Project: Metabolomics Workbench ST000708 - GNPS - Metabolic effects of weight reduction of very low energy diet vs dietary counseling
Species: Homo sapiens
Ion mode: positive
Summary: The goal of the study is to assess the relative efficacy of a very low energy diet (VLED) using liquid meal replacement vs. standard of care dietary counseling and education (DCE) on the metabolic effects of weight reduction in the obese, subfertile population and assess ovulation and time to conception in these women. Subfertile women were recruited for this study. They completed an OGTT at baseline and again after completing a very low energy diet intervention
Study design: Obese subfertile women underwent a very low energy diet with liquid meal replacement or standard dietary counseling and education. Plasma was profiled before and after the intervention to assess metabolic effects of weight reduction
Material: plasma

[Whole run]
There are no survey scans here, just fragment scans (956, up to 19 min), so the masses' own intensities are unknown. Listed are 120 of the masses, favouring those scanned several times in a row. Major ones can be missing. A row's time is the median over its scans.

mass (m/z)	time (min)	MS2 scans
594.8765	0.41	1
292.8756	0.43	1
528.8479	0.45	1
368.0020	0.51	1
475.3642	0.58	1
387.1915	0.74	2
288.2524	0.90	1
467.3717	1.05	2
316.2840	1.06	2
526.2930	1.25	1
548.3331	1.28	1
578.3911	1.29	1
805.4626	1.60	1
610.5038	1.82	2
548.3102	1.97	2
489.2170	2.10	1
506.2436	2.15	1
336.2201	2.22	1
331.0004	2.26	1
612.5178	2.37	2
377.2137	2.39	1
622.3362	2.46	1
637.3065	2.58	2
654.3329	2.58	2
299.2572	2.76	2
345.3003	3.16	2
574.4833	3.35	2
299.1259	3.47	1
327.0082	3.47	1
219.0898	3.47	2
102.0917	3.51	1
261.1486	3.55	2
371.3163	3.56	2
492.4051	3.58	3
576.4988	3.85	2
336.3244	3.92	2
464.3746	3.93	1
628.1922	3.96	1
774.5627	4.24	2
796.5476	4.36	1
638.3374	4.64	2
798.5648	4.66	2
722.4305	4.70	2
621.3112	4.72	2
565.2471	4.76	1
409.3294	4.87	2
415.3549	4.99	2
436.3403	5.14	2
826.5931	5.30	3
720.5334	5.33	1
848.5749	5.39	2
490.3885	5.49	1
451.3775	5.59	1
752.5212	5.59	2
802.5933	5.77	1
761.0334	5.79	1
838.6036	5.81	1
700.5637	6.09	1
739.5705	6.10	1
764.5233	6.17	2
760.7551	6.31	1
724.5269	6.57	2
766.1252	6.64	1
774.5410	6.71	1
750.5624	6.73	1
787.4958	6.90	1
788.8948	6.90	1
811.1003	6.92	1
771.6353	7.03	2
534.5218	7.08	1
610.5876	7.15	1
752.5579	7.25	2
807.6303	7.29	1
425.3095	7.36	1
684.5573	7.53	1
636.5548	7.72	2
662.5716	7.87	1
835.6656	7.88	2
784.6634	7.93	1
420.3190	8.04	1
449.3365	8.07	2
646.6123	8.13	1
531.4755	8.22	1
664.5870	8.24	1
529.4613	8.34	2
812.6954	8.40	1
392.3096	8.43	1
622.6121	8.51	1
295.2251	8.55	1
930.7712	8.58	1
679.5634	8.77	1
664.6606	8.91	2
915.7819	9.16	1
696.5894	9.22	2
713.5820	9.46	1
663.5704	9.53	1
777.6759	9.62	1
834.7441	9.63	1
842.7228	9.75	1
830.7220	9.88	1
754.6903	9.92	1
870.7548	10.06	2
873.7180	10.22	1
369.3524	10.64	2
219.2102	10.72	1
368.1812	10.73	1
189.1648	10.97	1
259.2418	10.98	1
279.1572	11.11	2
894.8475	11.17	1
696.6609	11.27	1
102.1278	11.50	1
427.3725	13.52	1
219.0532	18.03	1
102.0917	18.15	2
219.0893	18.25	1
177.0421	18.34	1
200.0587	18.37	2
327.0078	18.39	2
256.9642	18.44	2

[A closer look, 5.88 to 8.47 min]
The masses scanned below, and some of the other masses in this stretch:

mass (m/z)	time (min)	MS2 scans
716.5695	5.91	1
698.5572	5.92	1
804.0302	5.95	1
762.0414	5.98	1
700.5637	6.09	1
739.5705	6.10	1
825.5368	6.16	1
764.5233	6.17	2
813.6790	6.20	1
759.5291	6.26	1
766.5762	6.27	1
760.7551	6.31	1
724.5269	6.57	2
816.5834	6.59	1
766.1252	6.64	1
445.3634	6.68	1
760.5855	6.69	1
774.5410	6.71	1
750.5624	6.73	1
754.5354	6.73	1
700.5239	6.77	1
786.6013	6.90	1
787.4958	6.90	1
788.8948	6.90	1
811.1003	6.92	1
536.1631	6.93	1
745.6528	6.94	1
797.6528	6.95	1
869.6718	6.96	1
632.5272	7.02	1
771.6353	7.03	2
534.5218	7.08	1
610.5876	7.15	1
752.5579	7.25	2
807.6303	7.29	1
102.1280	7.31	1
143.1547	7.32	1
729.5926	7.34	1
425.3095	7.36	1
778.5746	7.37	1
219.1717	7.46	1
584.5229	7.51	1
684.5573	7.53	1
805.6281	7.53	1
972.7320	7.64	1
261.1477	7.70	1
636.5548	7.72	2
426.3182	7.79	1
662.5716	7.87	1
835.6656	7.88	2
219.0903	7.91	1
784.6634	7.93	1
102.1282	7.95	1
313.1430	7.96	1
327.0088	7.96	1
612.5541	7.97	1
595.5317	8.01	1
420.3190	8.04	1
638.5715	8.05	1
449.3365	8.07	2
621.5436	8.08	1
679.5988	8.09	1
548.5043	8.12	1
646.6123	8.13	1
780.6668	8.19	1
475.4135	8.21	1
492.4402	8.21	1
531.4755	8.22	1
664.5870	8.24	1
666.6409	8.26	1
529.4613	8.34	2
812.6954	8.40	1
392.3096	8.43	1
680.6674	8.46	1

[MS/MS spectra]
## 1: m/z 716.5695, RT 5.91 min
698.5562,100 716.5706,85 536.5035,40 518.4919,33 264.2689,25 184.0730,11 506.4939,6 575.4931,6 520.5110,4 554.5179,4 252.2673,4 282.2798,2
C40H78NO9+; most likely C40H77NO9 as [M+H]+. No structure assigned. Class: Sphingolipids.
Annotated peaks: 716.5706 = C40H78NO9+ precursor | 698.5562 = C40H76NO8+ (loss of H2O) | 536.5035 = C34H66NO3+ | 520.5110 = C34H66NO2+ | 518.4919 = C34H64NO2+ | 506.4939 = C33H64NO2+ | 264.2689 = C18H34N+

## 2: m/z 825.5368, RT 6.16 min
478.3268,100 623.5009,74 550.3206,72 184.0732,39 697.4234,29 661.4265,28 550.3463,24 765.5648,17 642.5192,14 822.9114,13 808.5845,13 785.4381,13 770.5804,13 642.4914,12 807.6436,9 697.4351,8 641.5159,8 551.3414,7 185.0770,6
C44H78N2O10P+; most likely C44H74NO10P as [M+NH4]+. No structure assigned. Class: Glycerophospholipids.
Annotated peaks: 642.5192 = C37H73NO5P+ | 478.3268 = C24H49NO6P+ | 184.0732 = C5H15NO4P+

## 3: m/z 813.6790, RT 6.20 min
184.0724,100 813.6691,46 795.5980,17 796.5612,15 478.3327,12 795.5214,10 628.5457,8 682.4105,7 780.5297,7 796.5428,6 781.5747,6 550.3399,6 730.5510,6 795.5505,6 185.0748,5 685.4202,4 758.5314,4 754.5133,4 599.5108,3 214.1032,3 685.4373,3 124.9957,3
Lipid: SM 42:2;O2 (C47H93N2O6P, [M+H]+).
Annotated peaks: 628.5457 = C37H75NO4P+ | 184.0724 = C5H15NO4P+

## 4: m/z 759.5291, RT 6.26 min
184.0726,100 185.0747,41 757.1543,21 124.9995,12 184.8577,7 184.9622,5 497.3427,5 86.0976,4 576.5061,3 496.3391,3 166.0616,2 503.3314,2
Best ion formula, uncertain: C40H76N2O9P+. Another ion of the same compound would help confirm this.
Annotated peaks: 184.0726 = C5H15NO4P+ | 124.9995 = C2H6O4P+

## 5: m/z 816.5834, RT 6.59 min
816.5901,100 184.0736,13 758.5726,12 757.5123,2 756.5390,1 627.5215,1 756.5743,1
C48H83NO7P+; most likely C48H82NO7P as [M+H]+. No structure assigned. Class: Glycerophospholipids.
Annotated peaks: 816.5901 = C48H83NO7P+ precursor | 757.5123 = C45H74O7P+ (loss of C3H9N) | 184.0736 = C5H15NO4P+

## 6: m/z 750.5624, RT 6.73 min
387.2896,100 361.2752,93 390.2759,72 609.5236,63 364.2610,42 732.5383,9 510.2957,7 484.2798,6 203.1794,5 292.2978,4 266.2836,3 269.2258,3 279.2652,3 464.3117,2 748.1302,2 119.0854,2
Best ion formula, uncertain: C40H81NO9P+. Class: Glycerophospholipids.
Annotated peaks: 609.5236 = C34H74O6P+ | 390.2759 = C20H41NO4P+ | 387.2896 = C25H39O3+ | 361.2752 = C23H37O3+ | 292.2978 = C20H38N+ | 203.1794 = C15H23+

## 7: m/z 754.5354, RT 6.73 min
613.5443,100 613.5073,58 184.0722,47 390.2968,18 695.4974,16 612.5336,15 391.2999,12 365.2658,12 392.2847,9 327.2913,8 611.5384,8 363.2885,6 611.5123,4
Best ion formula, uncertain: C42H77NO8P+. A better scan would help confirm this.
Annotated peaks: 695.4974 = C40H72O7P+ (loss of C2H5NO) | 612.5336 = C40H70NO3+ | 611.5384 = C41H71O3+ | 391.2999 = C28H39O+ | 363.2885 = C23H39O3+ | 184.0722 = C5H15NO4P+

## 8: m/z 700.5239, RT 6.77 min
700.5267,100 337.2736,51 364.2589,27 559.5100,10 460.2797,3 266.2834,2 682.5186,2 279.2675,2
A weak lead: PE O-34:3, C39H74NO7P, [M+H]+.
Annotated peaks: 700.5267 = C39H75NO7P+ precursor | 559.5100 = C37H67O3+ | 460.2797 = C23H43NO6P+ | 364.2589 = C18H39NO4P+ | 337.2736 = C21H37O3+ | 266.2834 = C18H36N+

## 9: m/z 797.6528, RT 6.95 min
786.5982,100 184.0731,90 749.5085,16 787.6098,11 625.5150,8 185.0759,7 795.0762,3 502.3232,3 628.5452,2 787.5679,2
Ion formula C46H90N2O6P+; adduct and structure open.

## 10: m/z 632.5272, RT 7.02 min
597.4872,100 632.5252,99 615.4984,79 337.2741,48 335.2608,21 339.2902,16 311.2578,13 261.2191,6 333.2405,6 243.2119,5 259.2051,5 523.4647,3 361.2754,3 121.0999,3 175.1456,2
Ion formula C39H70NO5+; adduct and structure open. Class: Glycerolipids.
Annotated peaks: 632.5252 = C39H70NO5+ precursor | 615.4984 = C39H67O5+ (loss of NH3) | 597.4872 = C39H65O4+ (loss of H2O + NH3) | 339.2902 = C21H39O3+ | 337.2741 = C21H37O3+ | 335.2608 = C24H33N+• | 333.2405 = C21H33O3+ | 311.2578 = C19H35O3+ | 259.2051 = C18H27O+ | 243.2119 = C18H27+

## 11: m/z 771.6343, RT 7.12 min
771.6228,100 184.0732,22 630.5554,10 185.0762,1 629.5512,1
Probably SM 39:2;O2, C44H87N2O6P, as [M+H]+.
Annotated peaks: 630.5554 = C37H77NO4P+ | 184.0732 = C5H15NO4P+

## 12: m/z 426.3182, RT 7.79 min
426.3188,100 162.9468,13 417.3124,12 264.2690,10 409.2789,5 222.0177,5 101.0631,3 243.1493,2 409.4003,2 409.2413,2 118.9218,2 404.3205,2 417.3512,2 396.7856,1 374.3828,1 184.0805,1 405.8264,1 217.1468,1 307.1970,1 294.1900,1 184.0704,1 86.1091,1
Best ion formula, uncertain: C24H44NO5+. A better scan would help confirm this.

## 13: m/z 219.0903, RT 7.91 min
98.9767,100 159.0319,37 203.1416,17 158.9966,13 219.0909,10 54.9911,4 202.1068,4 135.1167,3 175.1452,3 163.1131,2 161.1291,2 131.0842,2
Likely metal adduct ion.

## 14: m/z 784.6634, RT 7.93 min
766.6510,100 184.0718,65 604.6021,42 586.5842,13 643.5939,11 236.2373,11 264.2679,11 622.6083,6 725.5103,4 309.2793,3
Losses from the precursor: H2O to 766.6510, C6H12O6 to 604.6021.

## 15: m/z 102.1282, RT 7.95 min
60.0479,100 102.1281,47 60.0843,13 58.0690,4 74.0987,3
Best ion formula, uncertain: C6H16N+. Some main peaks are unassigned, so the spectrum may be mixed.

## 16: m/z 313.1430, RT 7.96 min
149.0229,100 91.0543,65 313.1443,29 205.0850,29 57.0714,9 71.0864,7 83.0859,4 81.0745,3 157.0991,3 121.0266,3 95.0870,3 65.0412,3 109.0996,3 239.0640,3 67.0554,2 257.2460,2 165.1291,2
Likely Benzyl butyl phthalate, CCCCOC(=O)c1ccccc1C(=O)OCc1ccccc1 or a close isomer (C19H20O4, [M+H]+). Class: Benzene and substituted derivatives.
Annotated peaks: 313.1443 = C19H21O4+ precursor | 205.0850 = C12H13O3+ | 149.0229 = C8H5O3+ | 91.0543 = C7H7+ | 71.0864 = C5H11+
Possible structures for C19H20O4 [M+H]+ (probability): Benzyl butyl phthalate, CCCCOC(=O)c1ccccc1C(=O)OCc1ccccc1 (0.44) | something else (0.56)

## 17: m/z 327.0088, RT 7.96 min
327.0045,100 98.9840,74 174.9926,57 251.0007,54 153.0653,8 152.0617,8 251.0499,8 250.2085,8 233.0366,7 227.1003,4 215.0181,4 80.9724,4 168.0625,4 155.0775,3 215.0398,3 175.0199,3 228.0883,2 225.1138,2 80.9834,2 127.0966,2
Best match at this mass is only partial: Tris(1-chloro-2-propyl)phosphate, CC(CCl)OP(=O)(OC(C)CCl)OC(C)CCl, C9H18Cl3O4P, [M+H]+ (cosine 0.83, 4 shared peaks).

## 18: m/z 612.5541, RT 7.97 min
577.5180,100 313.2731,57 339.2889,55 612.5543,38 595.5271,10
Lipid: DG 16:0_18:1 (C37H70O5, [M+NH4]+).
Annotated peaks: 612.5543 = C37H74NO5+ precursor | 595.5271 = C37H71O5+ (loss of NH3) | 577.5180 = C37H69O4+ (loss of H2O + NH3) | 339.2889 = C21H39O3+ | 313.2731 = C19H37O3+

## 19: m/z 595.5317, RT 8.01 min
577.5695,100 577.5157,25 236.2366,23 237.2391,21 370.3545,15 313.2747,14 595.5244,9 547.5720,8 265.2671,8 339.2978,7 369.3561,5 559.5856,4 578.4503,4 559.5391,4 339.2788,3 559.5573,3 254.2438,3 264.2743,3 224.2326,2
Comes out with scan 18, and together they fit one molecule, C37H70O5, as [M+NH4]+ there and [M+H]+ here. The ion is then C37H71O5+.

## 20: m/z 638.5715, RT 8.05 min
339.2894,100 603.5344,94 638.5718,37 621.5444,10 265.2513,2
The fragments point to diacylglycerol: DG 18:1_18:1, C39H72O5, [M+NH4]+.
Annotated peaks: 638.5718 = C39H76NO5+ precursor | 621.5444 = C39H73O5+ (loss of NH3) | 603.5344 = C39H71O4+ (loss of H2O + NH3) | 339.2894 = C21H39O3+

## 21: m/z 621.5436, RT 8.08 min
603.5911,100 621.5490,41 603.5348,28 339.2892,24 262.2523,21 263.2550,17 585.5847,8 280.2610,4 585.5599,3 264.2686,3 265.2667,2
Appears at about the same time as scan 20, and the two masses fit one molecule, C39H72O5, as [M+NH4]+ there and [M+H]+ here. So this ion is probably C39H73O5+.

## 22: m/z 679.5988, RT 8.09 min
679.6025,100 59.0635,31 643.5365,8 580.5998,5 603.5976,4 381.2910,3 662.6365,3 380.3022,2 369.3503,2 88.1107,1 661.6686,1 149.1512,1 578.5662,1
Ion formula C41H79N2O5+; adduct and structure open. Another ion of the same compound would help confirm this.

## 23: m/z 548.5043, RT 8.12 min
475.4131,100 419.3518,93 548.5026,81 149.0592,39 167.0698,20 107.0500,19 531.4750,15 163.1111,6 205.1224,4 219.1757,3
Likely Irganox 1076, CCCCCCCCCCCCCCCCCCOC(=O)CCc1cc(C(C)(C)C)c(O)c(C(C)(C)C)c1 or a close isomer (C35H62O3, [M+NH4]+). Class: Fatty Acyls.
Annotated peaks: 548.5026 = C35H66NO3+ precursor | 531.4750 = C35H63O3+ (loss of NH3) | 475.4131 = C31H55O3+ (loss of C4H11N) | 419.3518 = C27H47O3+ | 167.0698 = C9H11O3+ | 163.1111 = C11H15O+ | 149.0592 = C9H9O2+ | 107.0500 = C7H7O+
Possible structures for C35H62O3 [M+NH4]+ (probability): Irganox 1076, CCCCCCCCCCCCCCCCCCOC(=O)CCc1cc(C(C)(C)C)c(O)c(C(C)(C)C)c1 (0.39) | octadecyl 3-(2,3-ditert-butyl-4-hydroxyphenyl)propanoate, CCCCCCCCCCCCCCCCCCOC(=O)CCc1ccc(O)c(C(C)(C)C)c1C(C)(C)C (0.03) | something else (0.58)

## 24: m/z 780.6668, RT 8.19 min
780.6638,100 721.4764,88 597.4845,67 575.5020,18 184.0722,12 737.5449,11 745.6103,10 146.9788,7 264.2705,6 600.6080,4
Best ion formula, uncertain: C47H90NO7+. A better scan would help confirm this.

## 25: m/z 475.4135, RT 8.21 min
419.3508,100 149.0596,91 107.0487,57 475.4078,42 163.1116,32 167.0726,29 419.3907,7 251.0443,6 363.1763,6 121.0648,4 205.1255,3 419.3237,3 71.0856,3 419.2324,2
[M+H]+ of C31H54O3; a weak lead is octadecyl 3-(3-tert-butyl-4-hydroxyphenyl)propanoate, CCCCCCCCCCCCCCCCCCOC(=O)CCc1ccc(O)c(C(C)(C)C)c1 or something close to it. Class: Fatty Acyls.
Annotated peaks: 419.3907 = C28H51O2+ (loss of C3H4O) | 419.3508 = C27H47O3+ (loss of C4H8) | 163.1116 = C11H15O+ | 149.0596 = C9H9O2+ | 107.0487 = C7H7O+

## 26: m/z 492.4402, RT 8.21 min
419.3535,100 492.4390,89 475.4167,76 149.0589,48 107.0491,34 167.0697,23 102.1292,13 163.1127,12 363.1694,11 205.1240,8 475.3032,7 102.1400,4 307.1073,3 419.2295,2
Appears at about the same time as scan 25, and together they fit one molecule, C31H54O3, as [M+H]+ there and [M+NH4]+ here. [M+NH4]+ of C31H54O3; a weak lead is octadecyl 3-(3-tert-butyl-4-hydroxyphenyl)propanoate, CCCCCCCCCCCCCCCCCCOC(=O)CCc1ccc(O)c(C(C)(C)C)c1 or something close to it. Class: Fatty Acyls.
Annotated peaks: 492.4390 = C31H58NO3+ precursor | 475.4167 = C31H55O3+ (loss of NH3) | 419.3535 = C27H47O3+ (loss of C4H11N) | 167.0697 = C9H11O3+ | 163.1127 = C11H15O+ | 149.0589 = C9H9O2+ | 107.0491 = C7H7O+

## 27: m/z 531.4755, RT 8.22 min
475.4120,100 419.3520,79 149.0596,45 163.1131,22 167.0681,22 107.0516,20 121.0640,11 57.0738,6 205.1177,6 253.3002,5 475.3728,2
Losses from the precursor: C4H8 to 475.4120. Ranked ion formulas (unconfirmed): C35H63O3+, score 0.72. Top candidate: [M+H]+ of C35H62O3. Assuming C35H63O3+: assigned ions: 475.4120 C31H55O3+, 419.3520 C27H47O3+, 149.0596 C9H9O2+, 121.0640 C8H9O+.

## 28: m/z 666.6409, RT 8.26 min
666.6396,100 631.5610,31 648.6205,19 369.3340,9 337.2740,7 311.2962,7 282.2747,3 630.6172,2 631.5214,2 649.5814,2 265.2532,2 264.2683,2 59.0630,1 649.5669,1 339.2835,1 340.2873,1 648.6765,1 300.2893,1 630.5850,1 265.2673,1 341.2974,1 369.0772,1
Ion formula C42H84NO4+; adduct and structure open. A better scan would help confirm this.

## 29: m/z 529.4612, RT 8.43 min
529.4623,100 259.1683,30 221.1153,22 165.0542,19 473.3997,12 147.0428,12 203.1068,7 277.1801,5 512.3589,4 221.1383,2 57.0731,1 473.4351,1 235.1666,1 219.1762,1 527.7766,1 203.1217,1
[M+H]+ of C35H60O3; a weak lead is CCCCCCCCCCCCCCCCCCOC(=O)C=Cc1cc(C(C)(C)C)c(O)c(C(C)(C)C)c1 or something close to it.
Annotated peaks: 529.4623 = C35H61O3+ precursor | 473.3997 = C31H53O3+ (loss of C4H8) | 277.1801 = C17H25O3+ | 259.1683 = C17H23O2+ | 203.1068 = C13H15O2+ | 165.0542 = C9H9O3+

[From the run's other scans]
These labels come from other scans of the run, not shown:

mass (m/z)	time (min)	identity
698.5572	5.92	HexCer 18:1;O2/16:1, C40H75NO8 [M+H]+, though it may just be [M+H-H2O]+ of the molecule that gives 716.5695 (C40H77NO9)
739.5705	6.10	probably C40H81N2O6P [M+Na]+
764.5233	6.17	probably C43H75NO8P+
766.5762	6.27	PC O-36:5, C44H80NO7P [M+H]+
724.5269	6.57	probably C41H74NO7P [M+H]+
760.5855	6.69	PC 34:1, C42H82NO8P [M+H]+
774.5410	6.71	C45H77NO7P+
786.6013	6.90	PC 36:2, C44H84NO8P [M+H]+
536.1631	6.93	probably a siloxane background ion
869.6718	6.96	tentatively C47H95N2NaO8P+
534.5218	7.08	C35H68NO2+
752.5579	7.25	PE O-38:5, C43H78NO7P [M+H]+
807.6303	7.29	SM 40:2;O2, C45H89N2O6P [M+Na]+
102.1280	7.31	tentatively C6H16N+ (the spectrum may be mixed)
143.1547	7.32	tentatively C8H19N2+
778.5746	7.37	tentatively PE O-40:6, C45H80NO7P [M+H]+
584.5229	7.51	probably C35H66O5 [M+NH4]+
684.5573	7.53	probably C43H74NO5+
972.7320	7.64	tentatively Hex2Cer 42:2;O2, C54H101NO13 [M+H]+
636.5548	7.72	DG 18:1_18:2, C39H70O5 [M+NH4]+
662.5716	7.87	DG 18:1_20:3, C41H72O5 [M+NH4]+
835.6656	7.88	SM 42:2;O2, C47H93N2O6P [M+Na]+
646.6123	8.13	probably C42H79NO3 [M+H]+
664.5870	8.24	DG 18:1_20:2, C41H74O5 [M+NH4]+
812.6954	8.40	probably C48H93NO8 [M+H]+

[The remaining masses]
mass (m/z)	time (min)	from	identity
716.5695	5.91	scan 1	probably C40H77NO9 [M+H]+
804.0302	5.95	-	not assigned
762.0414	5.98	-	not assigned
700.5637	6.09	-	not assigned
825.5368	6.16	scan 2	probably C44H74NO10P [M+NH4]+
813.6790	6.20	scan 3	SM 42:2;O2, C47H93N2O6P [M+H]+
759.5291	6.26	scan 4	tentatively C40H76N2O9P+
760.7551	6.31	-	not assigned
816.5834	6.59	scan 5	probably C48H82NO7P [M+H]+
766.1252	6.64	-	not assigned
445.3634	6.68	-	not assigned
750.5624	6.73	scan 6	tentatively C40H81NO9P+
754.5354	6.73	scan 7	tentatively C42H77NO8P+
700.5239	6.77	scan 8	tentatively PE O-34:3, C39H74NO7P [M+H]+
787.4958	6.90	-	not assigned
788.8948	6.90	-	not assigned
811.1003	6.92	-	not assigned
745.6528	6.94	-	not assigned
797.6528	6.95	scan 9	probably C46H90N2O6P+
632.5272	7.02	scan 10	C39H70NO5+
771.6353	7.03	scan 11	likely SM 39:2;O2, C44H87N2O6P [M+H]+
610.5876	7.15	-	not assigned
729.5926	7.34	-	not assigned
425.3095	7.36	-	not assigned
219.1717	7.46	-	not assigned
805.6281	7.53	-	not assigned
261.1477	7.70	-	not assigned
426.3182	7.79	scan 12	tentatively C24H44NO5+
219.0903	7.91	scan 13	probably a metal adduct ion
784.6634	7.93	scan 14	not assigned
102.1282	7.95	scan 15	tentatively C6H16N+ (the spectrum may be mixed)
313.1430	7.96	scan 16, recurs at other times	likely Benzyl butyl phthalate or an isomer, C19H20O4 [M+H]+, usually a lab contaminant (perhaps background, or a peak's tail)
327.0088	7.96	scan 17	not assigned
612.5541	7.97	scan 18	DG 16:0_18:1, C37H70O5 [M+NH4]+
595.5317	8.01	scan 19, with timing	probably [M+H]+ of the molecule that gives 612.5541 (DG 16:0_18:1)
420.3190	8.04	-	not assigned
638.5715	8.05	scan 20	DG 18:1_18:1, C39H72O5 [M+NH4]+
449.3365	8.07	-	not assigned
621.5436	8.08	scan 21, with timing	probably [M+H]+ of the molecule that gives 638.5715 (DG 18:1_18:1)
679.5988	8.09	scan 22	probably C41H79N2O5+
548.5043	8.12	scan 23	likely Irganox 1076 or an isomer, C35H62O3 [M+NH4]+, usually a lab contaminant
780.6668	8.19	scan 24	tentatively C47H90NO7+
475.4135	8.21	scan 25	tentatively octadecyl 3-(3-tert-butyl-4-hydroxyphenyl)propanoate or an isomer, C31H54O3 [M+H]+, usually a lab contaminant
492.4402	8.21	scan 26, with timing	probably [M+NH4]+ of the molecule that gives 475.4135 (C31H54O3), usually a lab contaminant
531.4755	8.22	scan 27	not assigned
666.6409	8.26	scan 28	probably C42H84NO4+
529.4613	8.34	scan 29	tentatively CCCCCCCCCCCCCCCCCCOC(=O)C=Cc1cc(C(C)(C)C)c(O)c(C(C)(C)C)c1 or an isomer, C35H60O3 [M+H]+, usually a lab contaminant
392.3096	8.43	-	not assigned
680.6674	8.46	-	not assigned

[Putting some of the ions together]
- At 7.97 min, 2 masses probably come from one molecule, DG 16:0_18:1 (C37H70O5): 612.5541 [M+NH4]+ and 595.5317 [M+H]+.
- At 8.05 min, 2 masses probably come from one molecule, DG 18:1_18:1 (C39H72O5): 638.5715 [M+NH4]+ and 621.5436 [M+H]+.
- At 8.21 min, 2 masses probably come from one molecule, tentatively octadecyl 3-(3-tert-butyl-4-hydroxyphenyl)propanoate or an isomer (C31H54O3), usually a lab contaminant: 475.4135 [M+H]+ and 492.4402 [M+NH4]+.